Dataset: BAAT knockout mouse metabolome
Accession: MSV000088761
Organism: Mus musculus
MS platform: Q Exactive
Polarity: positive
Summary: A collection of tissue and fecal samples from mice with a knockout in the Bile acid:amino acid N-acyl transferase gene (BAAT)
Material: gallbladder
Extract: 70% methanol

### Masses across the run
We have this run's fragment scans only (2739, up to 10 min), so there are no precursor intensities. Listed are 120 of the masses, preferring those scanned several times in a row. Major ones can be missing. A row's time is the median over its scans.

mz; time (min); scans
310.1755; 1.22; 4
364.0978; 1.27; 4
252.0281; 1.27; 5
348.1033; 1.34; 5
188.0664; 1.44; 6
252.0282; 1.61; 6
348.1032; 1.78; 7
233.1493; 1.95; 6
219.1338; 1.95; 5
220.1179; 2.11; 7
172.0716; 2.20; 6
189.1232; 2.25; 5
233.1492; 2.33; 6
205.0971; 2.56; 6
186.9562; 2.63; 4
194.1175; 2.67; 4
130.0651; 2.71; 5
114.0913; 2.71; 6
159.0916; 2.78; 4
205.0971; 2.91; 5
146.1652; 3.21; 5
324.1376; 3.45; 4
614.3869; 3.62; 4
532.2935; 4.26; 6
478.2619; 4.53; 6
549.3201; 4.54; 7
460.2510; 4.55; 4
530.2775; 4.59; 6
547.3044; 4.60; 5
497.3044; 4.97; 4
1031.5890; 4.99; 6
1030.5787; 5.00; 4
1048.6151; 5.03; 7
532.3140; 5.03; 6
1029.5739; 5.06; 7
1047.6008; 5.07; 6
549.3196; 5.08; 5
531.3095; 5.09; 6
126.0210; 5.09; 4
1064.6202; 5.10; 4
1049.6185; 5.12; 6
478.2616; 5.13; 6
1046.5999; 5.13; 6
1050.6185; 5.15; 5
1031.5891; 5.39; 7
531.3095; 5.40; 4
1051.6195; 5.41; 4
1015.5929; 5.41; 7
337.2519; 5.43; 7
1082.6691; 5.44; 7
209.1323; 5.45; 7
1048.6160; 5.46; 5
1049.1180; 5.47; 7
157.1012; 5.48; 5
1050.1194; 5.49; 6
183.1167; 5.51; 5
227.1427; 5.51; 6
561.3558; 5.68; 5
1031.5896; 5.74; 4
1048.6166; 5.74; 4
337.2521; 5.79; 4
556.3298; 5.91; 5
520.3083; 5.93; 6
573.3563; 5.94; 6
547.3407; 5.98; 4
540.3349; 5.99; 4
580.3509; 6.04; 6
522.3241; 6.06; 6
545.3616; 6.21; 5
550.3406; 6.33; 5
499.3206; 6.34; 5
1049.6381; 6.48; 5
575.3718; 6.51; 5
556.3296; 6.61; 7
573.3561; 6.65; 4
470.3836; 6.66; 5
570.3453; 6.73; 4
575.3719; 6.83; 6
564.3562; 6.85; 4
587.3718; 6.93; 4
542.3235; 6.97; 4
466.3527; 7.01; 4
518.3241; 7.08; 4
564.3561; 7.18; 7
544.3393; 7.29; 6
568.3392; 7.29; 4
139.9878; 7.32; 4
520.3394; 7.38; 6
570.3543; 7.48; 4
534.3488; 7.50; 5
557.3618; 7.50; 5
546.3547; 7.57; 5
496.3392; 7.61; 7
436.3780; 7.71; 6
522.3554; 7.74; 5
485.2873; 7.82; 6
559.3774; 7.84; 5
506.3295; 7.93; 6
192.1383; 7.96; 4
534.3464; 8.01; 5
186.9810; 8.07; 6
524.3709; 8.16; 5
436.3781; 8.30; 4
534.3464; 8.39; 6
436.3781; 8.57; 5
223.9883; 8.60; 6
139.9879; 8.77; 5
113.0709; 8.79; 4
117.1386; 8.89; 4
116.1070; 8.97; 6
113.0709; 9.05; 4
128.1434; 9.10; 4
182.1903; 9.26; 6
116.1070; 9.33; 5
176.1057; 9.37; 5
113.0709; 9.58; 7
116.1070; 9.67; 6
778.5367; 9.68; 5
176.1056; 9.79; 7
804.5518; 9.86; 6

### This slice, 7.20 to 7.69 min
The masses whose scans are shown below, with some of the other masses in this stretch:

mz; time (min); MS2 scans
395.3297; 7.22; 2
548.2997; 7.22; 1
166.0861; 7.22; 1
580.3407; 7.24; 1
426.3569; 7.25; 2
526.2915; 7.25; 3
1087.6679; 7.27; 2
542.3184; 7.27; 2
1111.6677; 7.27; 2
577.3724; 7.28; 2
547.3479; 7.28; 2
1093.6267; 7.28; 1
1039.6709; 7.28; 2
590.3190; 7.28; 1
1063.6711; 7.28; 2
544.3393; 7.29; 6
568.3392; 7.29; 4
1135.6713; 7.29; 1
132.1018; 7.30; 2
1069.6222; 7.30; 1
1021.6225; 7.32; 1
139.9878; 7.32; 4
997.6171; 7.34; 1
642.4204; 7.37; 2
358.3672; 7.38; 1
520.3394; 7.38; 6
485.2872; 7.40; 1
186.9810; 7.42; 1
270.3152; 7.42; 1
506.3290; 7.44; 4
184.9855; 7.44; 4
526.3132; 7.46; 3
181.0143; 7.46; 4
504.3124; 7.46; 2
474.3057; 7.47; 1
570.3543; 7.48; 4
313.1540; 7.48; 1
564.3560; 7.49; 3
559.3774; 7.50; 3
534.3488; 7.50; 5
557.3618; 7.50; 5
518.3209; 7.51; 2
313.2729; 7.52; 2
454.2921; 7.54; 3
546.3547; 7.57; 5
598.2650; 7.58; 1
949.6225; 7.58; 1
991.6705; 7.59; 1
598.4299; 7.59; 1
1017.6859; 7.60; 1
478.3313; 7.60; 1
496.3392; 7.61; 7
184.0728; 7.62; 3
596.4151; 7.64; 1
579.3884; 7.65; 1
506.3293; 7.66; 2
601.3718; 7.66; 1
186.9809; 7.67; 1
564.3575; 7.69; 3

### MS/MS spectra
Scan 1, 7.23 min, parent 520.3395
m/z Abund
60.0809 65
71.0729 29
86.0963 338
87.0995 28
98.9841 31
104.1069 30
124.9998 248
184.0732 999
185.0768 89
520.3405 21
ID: lysophosphatidylcholine; LPC 18:2; C26H50NO7P; [M+H]+. Double-bond position and branching are not determined.
Peak formulas, by exact mass: 520.3405 precursor; 184.0732 C5H15NO4P+; 124.9998 C2H6O4P+; 86.0963 C5H12N+; 60.0809 C3H10N+

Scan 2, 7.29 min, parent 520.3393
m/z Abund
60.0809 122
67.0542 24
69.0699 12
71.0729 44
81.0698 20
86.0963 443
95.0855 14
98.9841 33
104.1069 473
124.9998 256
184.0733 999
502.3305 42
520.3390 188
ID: LPC 18:2, C26H50NO7P, [M+H]+; lysophosphatidylcholine by its class-specific fragments.
Peak formulas, by exact mass: 520.3390 precursor; 502.3305 C26H49NO6P+ (H2O lost); 184.0733 C5H15NO4P+; 124.9998 C2H6O4P+; 104.1069 C5H14NO+; 86.0963 C5H12N+; 60.0809 C3H10N+

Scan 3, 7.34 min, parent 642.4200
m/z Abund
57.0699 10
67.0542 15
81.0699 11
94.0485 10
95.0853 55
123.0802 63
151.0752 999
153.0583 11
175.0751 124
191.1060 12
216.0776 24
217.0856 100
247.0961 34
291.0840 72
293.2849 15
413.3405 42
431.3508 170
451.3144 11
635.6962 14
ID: Ion C34H60NO10+, likely [M+NH4]+ of C34H56O10; structure open. Confidence 0.95. Likely class: Prenol lipids.
Peak formulas, by exact mass: 431.3508 C28H47O3+; 413.3405 C28H45O2+; 217.0856 C13H13O3+; 175.0751 C11H11O2+; 151.0752 C9H11O2+; 123.0802 C8H11O+; 95.0853 C7H11+

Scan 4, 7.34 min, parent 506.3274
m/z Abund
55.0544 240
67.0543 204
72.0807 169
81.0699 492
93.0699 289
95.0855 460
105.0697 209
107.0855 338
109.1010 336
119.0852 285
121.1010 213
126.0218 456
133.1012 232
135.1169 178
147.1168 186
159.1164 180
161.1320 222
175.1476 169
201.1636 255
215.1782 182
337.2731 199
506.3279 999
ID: Tentatively 3alpha,7alpha-dihydroxy-5beta-cholestan-26-oyl taurine, CC(CCCC(C)C1CCC2C3C(O)CC4CC(O)CCC4(C)C3CCC12C)C(=O)NCCS(=O)(=O)O or a related isomer (C29H51NO6S, [M+H-2H2O]+). Confidence 0.50. Likely class: Steroids and steroid derivatives.
Chance of each structure for C29H51NO6S [M+H-2H2O]+: 3alpha,7alpha-dihydroxy-5beta-cholestan-26-oyl taurine, CC(CCCC(C)C1CCC2C3C(O)CC4CC(O)CCC4(C)C3CCC12C)C(=O)NCCS(=O)(=O)O (39%); not listed (61%)
Peak formulas, by exact mass: 506.3279 precursor; 337.2731 C21H37O3+; 201.1636 C15H21+; 175.1476 C13H19+; 161.1320 C12H17+; 159.1164 C12H15+; 147.1168 C11H15+; 135.1169 C10H15+; 133.1012 C10H13+; 126.0218 C2H8NO3S+; 121.1010 C9H13+; 119.0852 C9H11+; 109.1010 C8H13+; 107.0855 C8H11+; 105.0697 C8H9+; 95.0855 C7H11+; 93.0699 C7H9+; 81.0699 C6H9+; 72.0807 C4H10N+; 67.0543 C5H7+; 55.0544 C4H7+

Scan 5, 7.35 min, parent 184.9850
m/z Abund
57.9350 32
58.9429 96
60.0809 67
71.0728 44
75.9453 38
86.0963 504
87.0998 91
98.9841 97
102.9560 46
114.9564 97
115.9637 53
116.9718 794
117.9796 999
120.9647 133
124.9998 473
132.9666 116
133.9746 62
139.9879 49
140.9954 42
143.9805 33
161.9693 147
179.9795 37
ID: Likely inorganic or metal-containing ion. Confidence 0.80.

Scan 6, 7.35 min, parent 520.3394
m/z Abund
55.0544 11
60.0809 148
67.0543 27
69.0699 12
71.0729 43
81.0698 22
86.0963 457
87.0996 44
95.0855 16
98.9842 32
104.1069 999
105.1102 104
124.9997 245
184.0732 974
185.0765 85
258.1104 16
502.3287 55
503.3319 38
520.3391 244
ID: LPC 18:2, C26H50NO7P, [M+H]+; lysophosphatidylcholine by its class-specific fragments.
Peak formulas, by exact mass: 520.3391 precursor; 502.3287 C26H49NO6P+ (H2O lost); 184.0732 C5H15NO4P+; 124.9997 C2H6O4P+; 104.1069 C5H14NO+; 86.0963 C5H12N+; 60.0809 C3H10N+

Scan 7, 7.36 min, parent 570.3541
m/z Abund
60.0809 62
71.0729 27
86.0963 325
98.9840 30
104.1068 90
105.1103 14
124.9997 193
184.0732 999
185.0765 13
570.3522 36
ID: Lipid: LPC 22:5 (C30H52NO7P, [M+H]+).
Peak formulas, by exact mass: 570.3522 precursor; 184.0732 C5H15NO4P+; 124.9997 C2H6O4P+; 104.1068 C5H14NO+; 86.0963 C5H12N+; 60.0809 C3H10N+

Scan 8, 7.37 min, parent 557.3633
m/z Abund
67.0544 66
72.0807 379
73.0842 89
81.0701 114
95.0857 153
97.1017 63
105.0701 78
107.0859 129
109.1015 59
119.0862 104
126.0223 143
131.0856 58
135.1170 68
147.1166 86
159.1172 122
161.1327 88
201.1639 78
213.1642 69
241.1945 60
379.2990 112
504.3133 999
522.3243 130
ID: Ion C29H53N2O6S+, likely [M+NH4]+ of C29H49NO6S; structure open. Confidence 0.93. Likely class: Steroids and steroid derivatives.
Peak formulas, by exact mass: 522.3243 C29H48NO5S+ (H2O + NH3 lost); 504.3133 C29H46NO4S+ (2 H2O + NH3 lost); 241.1945 C18H25+; 213.1642 C16H21+; 201.1639 C15H21+; 161.1327 C12H17+; 159.1172 C12H15+; 147.1166 C11H15+; 135.1170 C10H15+; 131.0856 C10H11+; 126.0223 C2H8NO3S+; 119.0862 C9H11+; 109.1015 C8H13+; 107.0859 C8H11+; 105.0701 C8H9+; 97.1017 C7H13+; 95.0857 C7H11+; 81.0701 C6H9+; 72.0807 C4H10N+; 67.0544 C5H7+

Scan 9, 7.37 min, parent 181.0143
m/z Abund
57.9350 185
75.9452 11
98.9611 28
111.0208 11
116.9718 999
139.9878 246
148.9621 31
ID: Likely inorganic or metal-containing ion. Confidence 0.80.

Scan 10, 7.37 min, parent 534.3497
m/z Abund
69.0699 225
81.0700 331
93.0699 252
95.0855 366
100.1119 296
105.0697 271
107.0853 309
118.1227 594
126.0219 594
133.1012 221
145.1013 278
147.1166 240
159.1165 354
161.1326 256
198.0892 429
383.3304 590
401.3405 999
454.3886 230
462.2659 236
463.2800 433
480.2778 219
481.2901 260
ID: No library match. Formula: undetermined. Fragments with one fitting formula: 161.1326 C12H17+, 159.1165 C12H15+, 147.1166 C11H15+, 145.1013 C11H13+, 133.1012 C10H13+, 118.1227 C6H16NO+, 107.0853 C8H11+, 105.0697 C8H9+, 100.1119 C6H14N+, 95.0855 C7H11+, 93.0699 C7H9+, 81.0700 C6H9+, 69.0699 C5H9+.

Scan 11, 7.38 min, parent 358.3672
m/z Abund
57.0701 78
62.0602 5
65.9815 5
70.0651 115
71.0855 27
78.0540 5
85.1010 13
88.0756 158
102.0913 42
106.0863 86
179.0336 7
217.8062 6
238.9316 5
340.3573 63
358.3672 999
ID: The ion is C22H48NO2+. Confidence 1.00.
Peak formulas, by exact mass: 358.3672 precursor; 340.3573 C22H46NO+ (H2O lost); 85.1010 C6H13+; 71.0855 C5H11+; 57.0701 C4H9+

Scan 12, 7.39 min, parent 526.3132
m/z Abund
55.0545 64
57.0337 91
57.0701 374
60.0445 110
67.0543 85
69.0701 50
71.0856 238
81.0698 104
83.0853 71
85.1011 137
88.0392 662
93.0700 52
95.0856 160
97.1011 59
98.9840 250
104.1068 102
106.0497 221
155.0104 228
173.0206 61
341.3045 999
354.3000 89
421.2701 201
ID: Tentatively the lipid LPS 18:0 (C24H48NO9P, [M+H]+). Confidence 0.69.
Peak formulas, by exact mass: 421.2701 C21H42O6P+; 354.3000 C21H40NO3+; 341.3045 C21H41O3+; 173.0206 C3H10O6P+; 155.0104 C3H8O5P+; 106.0497 C3H8NO3+; 104.1068 C5H14NO+; 98.9840 H4O4P+; 97.1011 C7H13+; 95.0856 C7H11+; 93.0700 C7H9+; 88.0392 C3H6NO2+; 85.1011 C6H13+; 83.0853 C6H11+; 81.0698 C6H9+; 71.0856 C5H11+; 69.0701 C5H9+; 67.0543 C5H7+; 60.0445 C2H6NO+; 57.0701 C4H9+; 57.0337 C3H5O+; 55.0545 C4H7+

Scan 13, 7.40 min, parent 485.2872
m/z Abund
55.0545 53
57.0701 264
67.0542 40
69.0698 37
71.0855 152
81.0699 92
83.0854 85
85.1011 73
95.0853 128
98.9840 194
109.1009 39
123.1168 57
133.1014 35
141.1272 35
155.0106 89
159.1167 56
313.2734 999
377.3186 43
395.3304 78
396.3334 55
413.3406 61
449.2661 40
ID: Tentatively the lipid LPG 16:0 (C22H45O9P, [M+H]+). Confidence 0.66.
Peak formulas, by exact mass: 449.2661 C22H42O7P+ (2 H2O lost); 313.2734 C19H37O3+; 159.1167 C12H15+; 155.0106 C3H8O5P+; 123.1168 C9H15+; 98.9840 H4O4P+; 95.0853 C7H11+; 85.1011 C6H13+; 83.0854 C6H11+; 81.0699 C6H9+; 71.0855 C5H11+; 67.0542 C5H7+; 57.0701 C4H9+; 55.0545 C4H7+

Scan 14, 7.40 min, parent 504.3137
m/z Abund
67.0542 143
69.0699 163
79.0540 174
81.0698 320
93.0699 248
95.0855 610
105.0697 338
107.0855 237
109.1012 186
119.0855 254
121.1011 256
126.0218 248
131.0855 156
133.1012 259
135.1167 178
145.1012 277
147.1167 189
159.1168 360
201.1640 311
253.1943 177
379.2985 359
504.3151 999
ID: Appears at about the same time as scan 8, and together they fit one molecule, C29H49NO6S, as [M+NH4]+ there and [M+H-2H2O]+ here. Going by this scan only: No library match. Candidate ion formulas, none certain: C29H46NO4S+, score 0.77. Under C29H46NO4S+: fragments: 379.2985 C27H39O+, 253.1943 C19H25+, 201.1640 C15H21+, 159.1168 C12H15+, 147.1167 C11H15+, 145.1012 C11H13+, 135.1167 C10H15+, 133.1012 C10H13+, 131.0855 C10H11+, 126.0218 C2H8NO3S+, 121.1011 C9H13+, 119.0855 C9H11+, 109.1012 C8H13+, 107.0855 C8H11+, 105.0697 C8H9+, 95.0855 C7H11+, 93.0699 C7H9+, 81.0698 C6H9+, 79.0540 C6H7+, 69.0699 C5H9+, 67.0542 C5H7+.

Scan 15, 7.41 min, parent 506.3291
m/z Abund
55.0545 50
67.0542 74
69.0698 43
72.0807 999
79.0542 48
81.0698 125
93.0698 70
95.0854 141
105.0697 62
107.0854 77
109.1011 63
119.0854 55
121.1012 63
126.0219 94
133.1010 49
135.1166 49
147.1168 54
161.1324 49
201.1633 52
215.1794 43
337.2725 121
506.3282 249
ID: Ion C29H48NO4S+, likely [M+H-2H2O]+ of C29H51NO6S; structure open. Confidence 0.82. Likely class: Steroids and steroid derivatives. This scan alone may not settle the call.
Chance of each structure for C29H51NO6S [M+H-2H2O]+: 3alpha,7alpha-dihydroxy-5beta-cholestan-26-oyl taurine, CC(CCCC(C)C1CCC2C3C(O)CC4CC(O)CCC4(C)C3CCC12C)C(=O)NCCS(=O)(=O)O (31%); not listed (69%)
Peak formulas, by exact mass: 506.3282 precursor; 337.2725 C21H37O3+; 215.1794 C16H23+; 201.1633 C15H21+; 161.1324 C12H17+; 147.1168 C11H15+; 135.1166 C10H15+; 133.1010 C10H13+; 126.0219 C2H8NO3S+; 121.1012 C9H13+; 119.0854 C9H11+; 109.1011 C8H13+; 107.0854 C8H11+; 105.0697 C8H9+; 95.0854 C7H11+; 93.0698 C7H9+; 81.0698 C6H9+; 79.0542 C6H7+; 72.0807 C4H10N+; 69.0698 C5H9+; 67.0542 C5H7+; 55.0545 C4H7+

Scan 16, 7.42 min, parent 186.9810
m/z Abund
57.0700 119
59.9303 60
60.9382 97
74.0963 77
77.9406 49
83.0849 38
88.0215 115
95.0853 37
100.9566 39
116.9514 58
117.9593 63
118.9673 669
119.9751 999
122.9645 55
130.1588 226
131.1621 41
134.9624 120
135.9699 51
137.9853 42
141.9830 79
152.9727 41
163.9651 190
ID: Likely inorganic or metal-containing ion. Confidence 0.80.

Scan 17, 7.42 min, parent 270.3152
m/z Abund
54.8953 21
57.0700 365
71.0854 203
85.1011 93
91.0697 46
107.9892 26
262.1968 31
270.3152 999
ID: The ion is C18H40N+. Confidence 1.00. Likely class: Organonitrogen compounds.
Peak formulas, by exact mass: 270.3152 precursor; 85.1011 C6H13+; 71.0854 C5H11+; 57.0700 C4H9+

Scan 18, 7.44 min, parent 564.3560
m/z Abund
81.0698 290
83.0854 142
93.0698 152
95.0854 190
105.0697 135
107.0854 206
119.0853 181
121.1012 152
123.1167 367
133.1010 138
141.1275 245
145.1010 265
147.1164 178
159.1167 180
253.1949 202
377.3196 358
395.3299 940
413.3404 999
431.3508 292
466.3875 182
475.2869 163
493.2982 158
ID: Ion C28H54NO8S+, likely [M+NH4]+ of C28H50O8S; structure open. Confidence 0.85. Likely class: Steroids and steroid derivatives.
Chance of each structure for C28H50O8S [M+NH4]+: CC(CCC(C)(O)C(C)(C)OS(=O)(=O)O)C1CCC2C3C(O)CC4CC(O)CCC4(C)C3CC(O)C12C (in silico) (13%); not listed (87%)
Peak formulas, by exact mass: 493.2982 C28H45O5S+; 475.2869 C28H43O4S+; 466.3875 C28H52NO4+ (H2O4S lost); 253.1949 C19H25+; 159.1167 C12H15+; 147.1164 C11H15+; 145.1010 C11H13+; 141.1275 C9H17O+; 133.1010 C10H13+; 123.1167 C9H15+; 121.1012 C9H13+; 119.0853 C9H11+; 107.0854 C8H11+; 105.0697 C8H9+; 95.0854 C7H11+; 93.0698 C7H9+; 83.0854 C6H11+; 81.0698 C6H9+

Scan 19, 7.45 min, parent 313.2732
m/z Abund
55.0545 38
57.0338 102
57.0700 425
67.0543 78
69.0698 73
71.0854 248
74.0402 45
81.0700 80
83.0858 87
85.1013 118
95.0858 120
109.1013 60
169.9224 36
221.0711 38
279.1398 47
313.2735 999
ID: The ion is C19H37O3+. Confidence 1.00. Likely class: Glycerolipids. Possibly formed in the source.
Peak formulas, by exact mass: 313.2735 precursor; 109.1013 C8H13+; 95.0858 C7H11+; 85.1013 C6H13+; 83.0858 C6H11+; 81.0700 C6H9+; 71.0854 C5H11+; 69.0698 C5H9+; 67.0543 C5H7+; 57.0700 C4H9+; 57.0338 C3H5O+; 55.0545 C4H7+

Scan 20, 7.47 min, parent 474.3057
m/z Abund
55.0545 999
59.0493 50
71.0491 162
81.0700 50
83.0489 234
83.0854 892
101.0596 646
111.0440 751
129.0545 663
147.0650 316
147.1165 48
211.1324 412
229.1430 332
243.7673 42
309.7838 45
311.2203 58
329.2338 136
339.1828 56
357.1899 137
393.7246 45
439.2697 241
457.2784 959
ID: Ion C24H44NO8+, likely [M+NH4]+ of C24H40O8; structure open. Confidence 0.98.
Chance of each structure for C24H40O8 [M+NH4]+: O=C1CCCCC(=O)OCCCCCCOC(=O)CCCCC(=O)OCCCCCCO1 (in silico) (20%); not listed (80%)
Peak formulas, by exact mass: 457.2784 C24H41O8+ (NH3 lost); 439.2697 C24H39O7+ (H2O + NH3 lost); 357.1899 C18H29O7+; 329.2338 C21H31NO2+•; 311.2203 C18H31O4+; 229.1430 C12H21O4+; 211.1324 C12H19O3+; 147.1165 C11H15+; 147.0650 C6H11O4+; 129.0545 C6H9O3+; 111.0440 C6H7O2+; 101.0596 C5H9O2+; 83.0854 C6H11+; 83.0489 C5H7O+; 81.0700 C6H9+; 71.0491 C4H7O+; 59.0493 C3H7O+; 55.0545 C4H7+

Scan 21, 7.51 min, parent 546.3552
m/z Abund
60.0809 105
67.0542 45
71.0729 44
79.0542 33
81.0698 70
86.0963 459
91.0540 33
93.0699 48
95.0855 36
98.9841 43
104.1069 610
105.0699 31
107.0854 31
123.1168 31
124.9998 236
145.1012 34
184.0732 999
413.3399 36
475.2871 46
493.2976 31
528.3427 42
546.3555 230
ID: lysophosphatidylcholine; LPC 20:3; C28H52NO7P; [M+H]+.
Peak formulas, by exact mass: 546.3555 precursor; 528.3427 C28H51NO6P+ (H2O lost); 184.0732 C5H15NO4P+; 124.9998 C2H6O4P+; 104.1069 C5H14NO+; 98.9841 H4O4P+; 93.0699 C7H9+; 86.0963 C5H12N+; 81.0698 C6H9+; 67.0542 C5H7+; 60.0809 C3H10N+

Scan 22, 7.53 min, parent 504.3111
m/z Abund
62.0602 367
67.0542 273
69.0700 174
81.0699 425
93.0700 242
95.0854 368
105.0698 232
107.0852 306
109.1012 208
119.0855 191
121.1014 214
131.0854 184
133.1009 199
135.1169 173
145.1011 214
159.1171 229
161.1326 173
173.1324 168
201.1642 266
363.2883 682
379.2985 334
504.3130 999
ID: Appears at about the same time as scan 8, and the two masses fit one molecule, C29H49NO6S, as [M+NH4]+ there and [M+H-2H2O]+ here. From this scan alone: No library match. Candidate ion formulas, none certain: C32H42NO4+, score 0.85. The first would be C32H41NO4 as [M+H]+. Under C32H42NO4+: peaks explained: 379.2985 C27H39O+, 201.1642 C15H21+, 173.1324 C13H17+, 161.1326 C12H17+, 159.1171 C12H15+, 145.1011 C11H13+, 135.1169 C10H15+, 133.1009 C10H13+, 131.0854 C10H11+, 121.1014 C9H13+, 119.0855 C9H11+, 109.1012 C8H13+, 107.0852 C8H11+, 105.0698 C8H9+, 95.0854 C7H11+, 93.0700 C7H9+, 81.0699 C6H9+, 69.0700 C5H9+, 67.0542 C5H7+, 62.0602 C2H8NO+.

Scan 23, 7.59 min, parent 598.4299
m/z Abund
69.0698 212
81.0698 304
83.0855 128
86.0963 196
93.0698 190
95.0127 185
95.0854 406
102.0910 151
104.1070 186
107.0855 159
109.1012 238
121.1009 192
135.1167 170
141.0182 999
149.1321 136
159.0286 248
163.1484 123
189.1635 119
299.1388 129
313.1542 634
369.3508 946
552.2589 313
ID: Ion formula probably C33H60NO8+. Confidence 0.59.
Peak formulas, by exact mass: 369.3508 C27H45+; 189.1635 C14H21+; 163.1484 C12H19+; 159.0286 C6H7O5+; 149.1321 C11H17+; 141.0182 C6H5O4+; 135.1167 C10H15+; 121.1009 C9H13+; 109.1012 C8H13+; 107.0855 C8H11+; 95.0854 C7H11+; 95.0127 C5H3O2+; 93.0698 C7H9+; 83.0855 C6H11+; 81.0698 C6H9+; 69.0698 C5H9+

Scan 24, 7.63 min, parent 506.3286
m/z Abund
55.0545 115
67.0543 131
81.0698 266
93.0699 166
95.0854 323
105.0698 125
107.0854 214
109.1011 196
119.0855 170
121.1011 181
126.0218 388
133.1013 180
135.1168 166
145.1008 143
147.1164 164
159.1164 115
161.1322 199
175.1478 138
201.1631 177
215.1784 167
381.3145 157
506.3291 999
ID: The ion is C29H48NO4S+. Confidence 0.98. Likely class: Steroids and steroid derivatives.
Peak formulas, by exact mass: 506.3291 precursor; 381.3145 C27H41O+; 215.1784 C16H23+; 201.1631 C15H21+; 175.1478 C13H19+; 161.1322 C12H17+; 159.1164 C12H15+; 147.1164 C11H15+; 145.1008 C11H13+; 135.1168 C10H15+; 133.1013 C10H13+; 126.0218 C2H8NO3S+; 121.1011 C9H13+; 119.0855 C9H11+; 109.1011 C8H13+; 107.0854 C8H11+; 105.0698 C8H9+; 95.0854 C7H11+; 93.0699 C7H9+; 81.0698 C6H9+; 67.0543 C5H7+; 55.0545 C4H7+

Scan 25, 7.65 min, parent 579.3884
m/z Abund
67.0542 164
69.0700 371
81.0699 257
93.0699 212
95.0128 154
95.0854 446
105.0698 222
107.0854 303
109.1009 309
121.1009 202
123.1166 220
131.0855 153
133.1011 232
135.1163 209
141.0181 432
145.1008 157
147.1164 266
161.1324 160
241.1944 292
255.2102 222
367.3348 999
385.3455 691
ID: The ion is C33H55O8+. Confidence 0.99.
Peak formulas, by exact mass: 385.3455 C27H45O+; 367.3348 C27H43+; 255.2102 C19H27+; 241.1944 C18H25+; 161.1324 C12H17+; 147.1164 C11H15+; 145.1008 C11H13+; 141.0181 C6H5O4+; 135.1163 C10H15+; 133.1011 C10H13+; 131.0855 C10H11+; 123.1166 C9H15+; 121.1009 C9H13+; 109.1009 C8H13+; 107.0854 C8H11+; 105.0698 C8H9+; 95.0854 C7H11+; 95.0128 C5H3O2+; 93.0699 C7H9+; 81.0699 C6H9+; 69.0700 C5H9+; 67.0542 C5H7+

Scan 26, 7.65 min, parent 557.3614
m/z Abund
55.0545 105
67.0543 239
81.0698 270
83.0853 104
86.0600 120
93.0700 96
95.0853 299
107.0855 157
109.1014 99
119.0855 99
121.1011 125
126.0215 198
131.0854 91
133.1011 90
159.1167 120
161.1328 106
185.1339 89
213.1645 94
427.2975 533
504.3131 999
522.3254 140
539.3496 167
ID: Ion C29H53N2O6S+, likely [M+NH4]+ of C29H49NO6S; structure open. Confidence 0.92. Likely class: Steroids and steroid derivatives.
Peak formulas, by exact mass: 539.3496 C29H51N2O5S+ (H2O lost); 522.3254 C29H48NO5S+ (H2O + NH3 lost); 504.3131 C29H46NO4S+ (2 H2O + NH3 lost); 427.2975 C23H43N2O3S+; 213.1645 C16H21+; 161.1328 C12H17+; 159.1167 C12H15+; 133.1011 C10H13+; 131.0854 C10H11+; 126.0215 C2H8NO3S+; 121.1011 C9H13+; 119.0855 C9H11+; 109.1014 C8H13+; 107.0855 C8H11+; 95.0853 C7H11+; 93.0700 C7H9+; 86.0600 C4H8NO+; 83.0853 C6H11+; 81.0698 C6H9+; 67.0543 C5H7+; 55.0545 C4H7+

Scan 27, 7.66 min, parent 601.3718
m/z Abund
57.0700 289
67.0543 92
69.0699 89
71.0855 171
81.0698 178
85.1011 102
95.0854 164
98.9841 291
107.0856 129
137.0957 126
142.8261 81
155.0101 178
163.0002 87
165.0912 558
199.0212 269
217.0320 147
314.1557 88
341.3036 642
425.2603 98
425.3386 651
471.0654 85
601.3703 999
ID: The ion is C33H54NaO8+. This ion alone may not settle the call. Confidence 0.95.
Peak formulas, by exact mass: 601.3703 precursor; 425.3386 C27H46NaO2+; 341.3036 C21H41O3+; 217.0320 C6H10NaO7+; 199.0212 C6H8NaO6+; 165.0912 C10H13O2+; 163.0002 C6H4NaO4+; 137.0957 C9H13O+; 107.0856 C8H11+; 95.0854 C7H11+; 85.1011 C6H13+; 81.0698 C6H9+; 71.0855 C5H11+; 69.0699 C5H9+; 67.0543 C5H7+; 57.0700 C4H9+

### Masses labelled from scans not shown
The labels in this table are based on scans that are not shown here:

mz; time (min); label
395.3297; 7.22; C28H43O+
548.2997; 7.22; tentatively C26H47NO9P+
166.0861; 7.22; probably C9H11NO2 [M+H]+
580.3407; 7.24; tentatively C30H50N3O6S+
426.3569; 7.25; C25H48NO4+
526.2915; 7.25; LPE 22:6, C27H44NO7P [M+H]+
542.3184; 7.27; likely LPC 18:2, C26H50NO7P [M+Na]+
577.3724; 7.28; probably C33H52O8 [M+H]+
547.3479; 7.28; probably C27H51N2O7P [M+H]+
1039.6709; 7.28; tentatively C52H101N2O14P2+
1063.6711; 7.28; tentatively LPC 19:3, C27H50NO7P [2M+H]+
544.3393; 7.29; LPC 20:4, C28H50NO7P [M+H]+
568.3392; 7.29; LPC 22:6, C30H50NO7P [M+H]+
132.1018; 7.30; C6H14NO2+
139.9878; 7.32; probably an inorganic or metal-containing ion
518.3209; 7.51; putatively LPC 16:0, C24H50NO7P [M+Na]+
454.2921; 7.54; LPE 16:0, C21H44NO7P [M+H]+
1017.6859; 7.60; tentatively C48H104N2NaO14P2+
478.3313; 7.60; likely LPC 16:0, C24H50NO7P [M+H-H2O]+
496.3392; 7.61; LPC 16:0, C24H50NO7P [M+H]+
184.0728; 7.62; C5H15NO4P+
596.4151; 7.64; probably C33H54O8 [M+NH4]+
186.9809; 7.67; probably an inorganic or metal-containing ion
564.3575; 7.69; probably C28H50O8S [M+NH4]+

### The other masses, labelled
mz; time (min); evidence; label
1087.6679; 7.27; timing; probably [2M+H]+ of the molecule that gives 544.3393 (LPC 20:4)
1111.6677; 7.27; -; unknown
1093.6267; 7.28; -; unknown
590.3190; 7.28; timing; probably [M+Na]+ of the molecule that gives 568.3392 (LPC 22:6)
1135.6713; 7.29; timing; probably [2M+H]+ of the molecule that gives 568.3392 (LPC 22:6)
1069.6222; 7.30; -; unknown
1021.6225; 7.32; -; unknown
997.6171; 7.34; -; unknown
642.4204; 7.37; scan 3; probably C34H56O10 [M+NH4]+
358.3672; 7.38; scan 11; C22H48NO2+
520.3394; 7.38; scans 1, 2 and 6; LPC 18:2, C26H50NO7P [M+H]+
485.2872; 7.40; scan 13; tentatively LPG 16:0, C22H45O9P [M+H]+
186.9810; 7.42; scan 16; probably an inorganic or metal-containing ion
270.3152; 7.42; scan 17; C18H40N+
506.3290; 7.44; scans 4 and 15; tentatively 3alpha,7alpha-dihydroxy-5beta-cholestan-26-oyl taurine or an isomer, C29H51NO6S [M+H-2H2O]+
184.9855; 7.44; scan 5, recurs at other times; probably an inorganic or metal-containing ion (perhaps background, or a peak's tail)
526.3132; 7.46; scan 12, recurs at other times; tentatively LPS 18:0, C24H48NO9P [M+H]+ (perhaps background, or a peak's tail)
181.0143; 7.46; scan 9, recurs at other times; probably an inorganic or metal-containing ion (perhaps background, or a peak's tail)
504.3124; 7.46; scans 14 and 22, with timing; probably [M+H-2H2O]+ of the molecule that gives 557.3618 (C29H49NO6S)
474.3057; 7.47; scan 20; probably C24H40O8 [M+NH4]+
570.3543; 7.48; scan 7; LPC 22:5, C30H52NO7P [M+H]+
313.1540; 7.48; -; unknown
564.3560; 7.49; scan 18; probably C28H50O8S [M+NH4]+
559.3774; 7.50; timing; probably [M+NH4]+ of the molecule that gives 506.3290 (C29H51NO6S)
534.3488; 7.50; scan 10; unknown
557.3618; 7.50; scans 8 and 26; probably C29H49NO6S [M+NH4]+
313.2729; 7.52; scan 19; C19H37O3+
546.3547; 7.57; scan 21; LPC 20:3, C28H52NO7P [M+H]+
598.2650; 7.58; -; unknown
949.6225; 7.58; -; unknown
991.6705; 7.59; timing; probably [2M+H]+ of the molecule that gives 496.3392 (LPC 16:0)
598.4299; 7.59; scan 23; tentatively C33H60NO8+
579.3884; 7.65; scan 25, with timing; probably [M+H]+ of the molecule that gives 596.4151 (C33H54O8)
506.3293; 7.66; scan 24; C29H48NO4S+
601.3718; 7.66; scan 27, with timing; probably [M+Na]+ of the molecule that gives 596.4151 (C33H54O8)

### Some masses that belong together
- At 7.29 min, 2 masses probably come from one molecule, LPC 20:4 (C28H50NO7P): 544.3393 [M+H]+ and 1087.6679 [2M+H]+.
- At 7.29 min, 3 masses probably come from one molecule, LPC 22:6 (C30H50NO7P): 568.3392 [M+H]+, 590.3190 [M+Na]+ and 1135.6713 [2M+H]+.
- At 7.44 min, 2 masses probably come from one molecule, tentatively 3alpha,7alpha-dihydroxy-5beta-cholestan-26-oyl taurine or an isomer (C29H51NO6S): 506.3290 [M+H-2H2O]+ and 559.3774 [M+NH4]+.
- At 7.50 min, 2 masses probably come from one molecule, C29H49NO6S: 557.3618 [M+NH4]+ and 504.3124 [M+H-2H2O]+.
- At 7.61 min, 2 masses probably come from one molecule, LPC 16:0 (C24H50NO7P): 496.3392 [M+H]+ and 991.6705 [2M+H]+.
- At 7.64 min, 3 masses probably come from one molecule, C33H54O8: 596.4151 [M+NH4]+, 579.3884 [M+H]+ and 601.3718 [M+Na]+.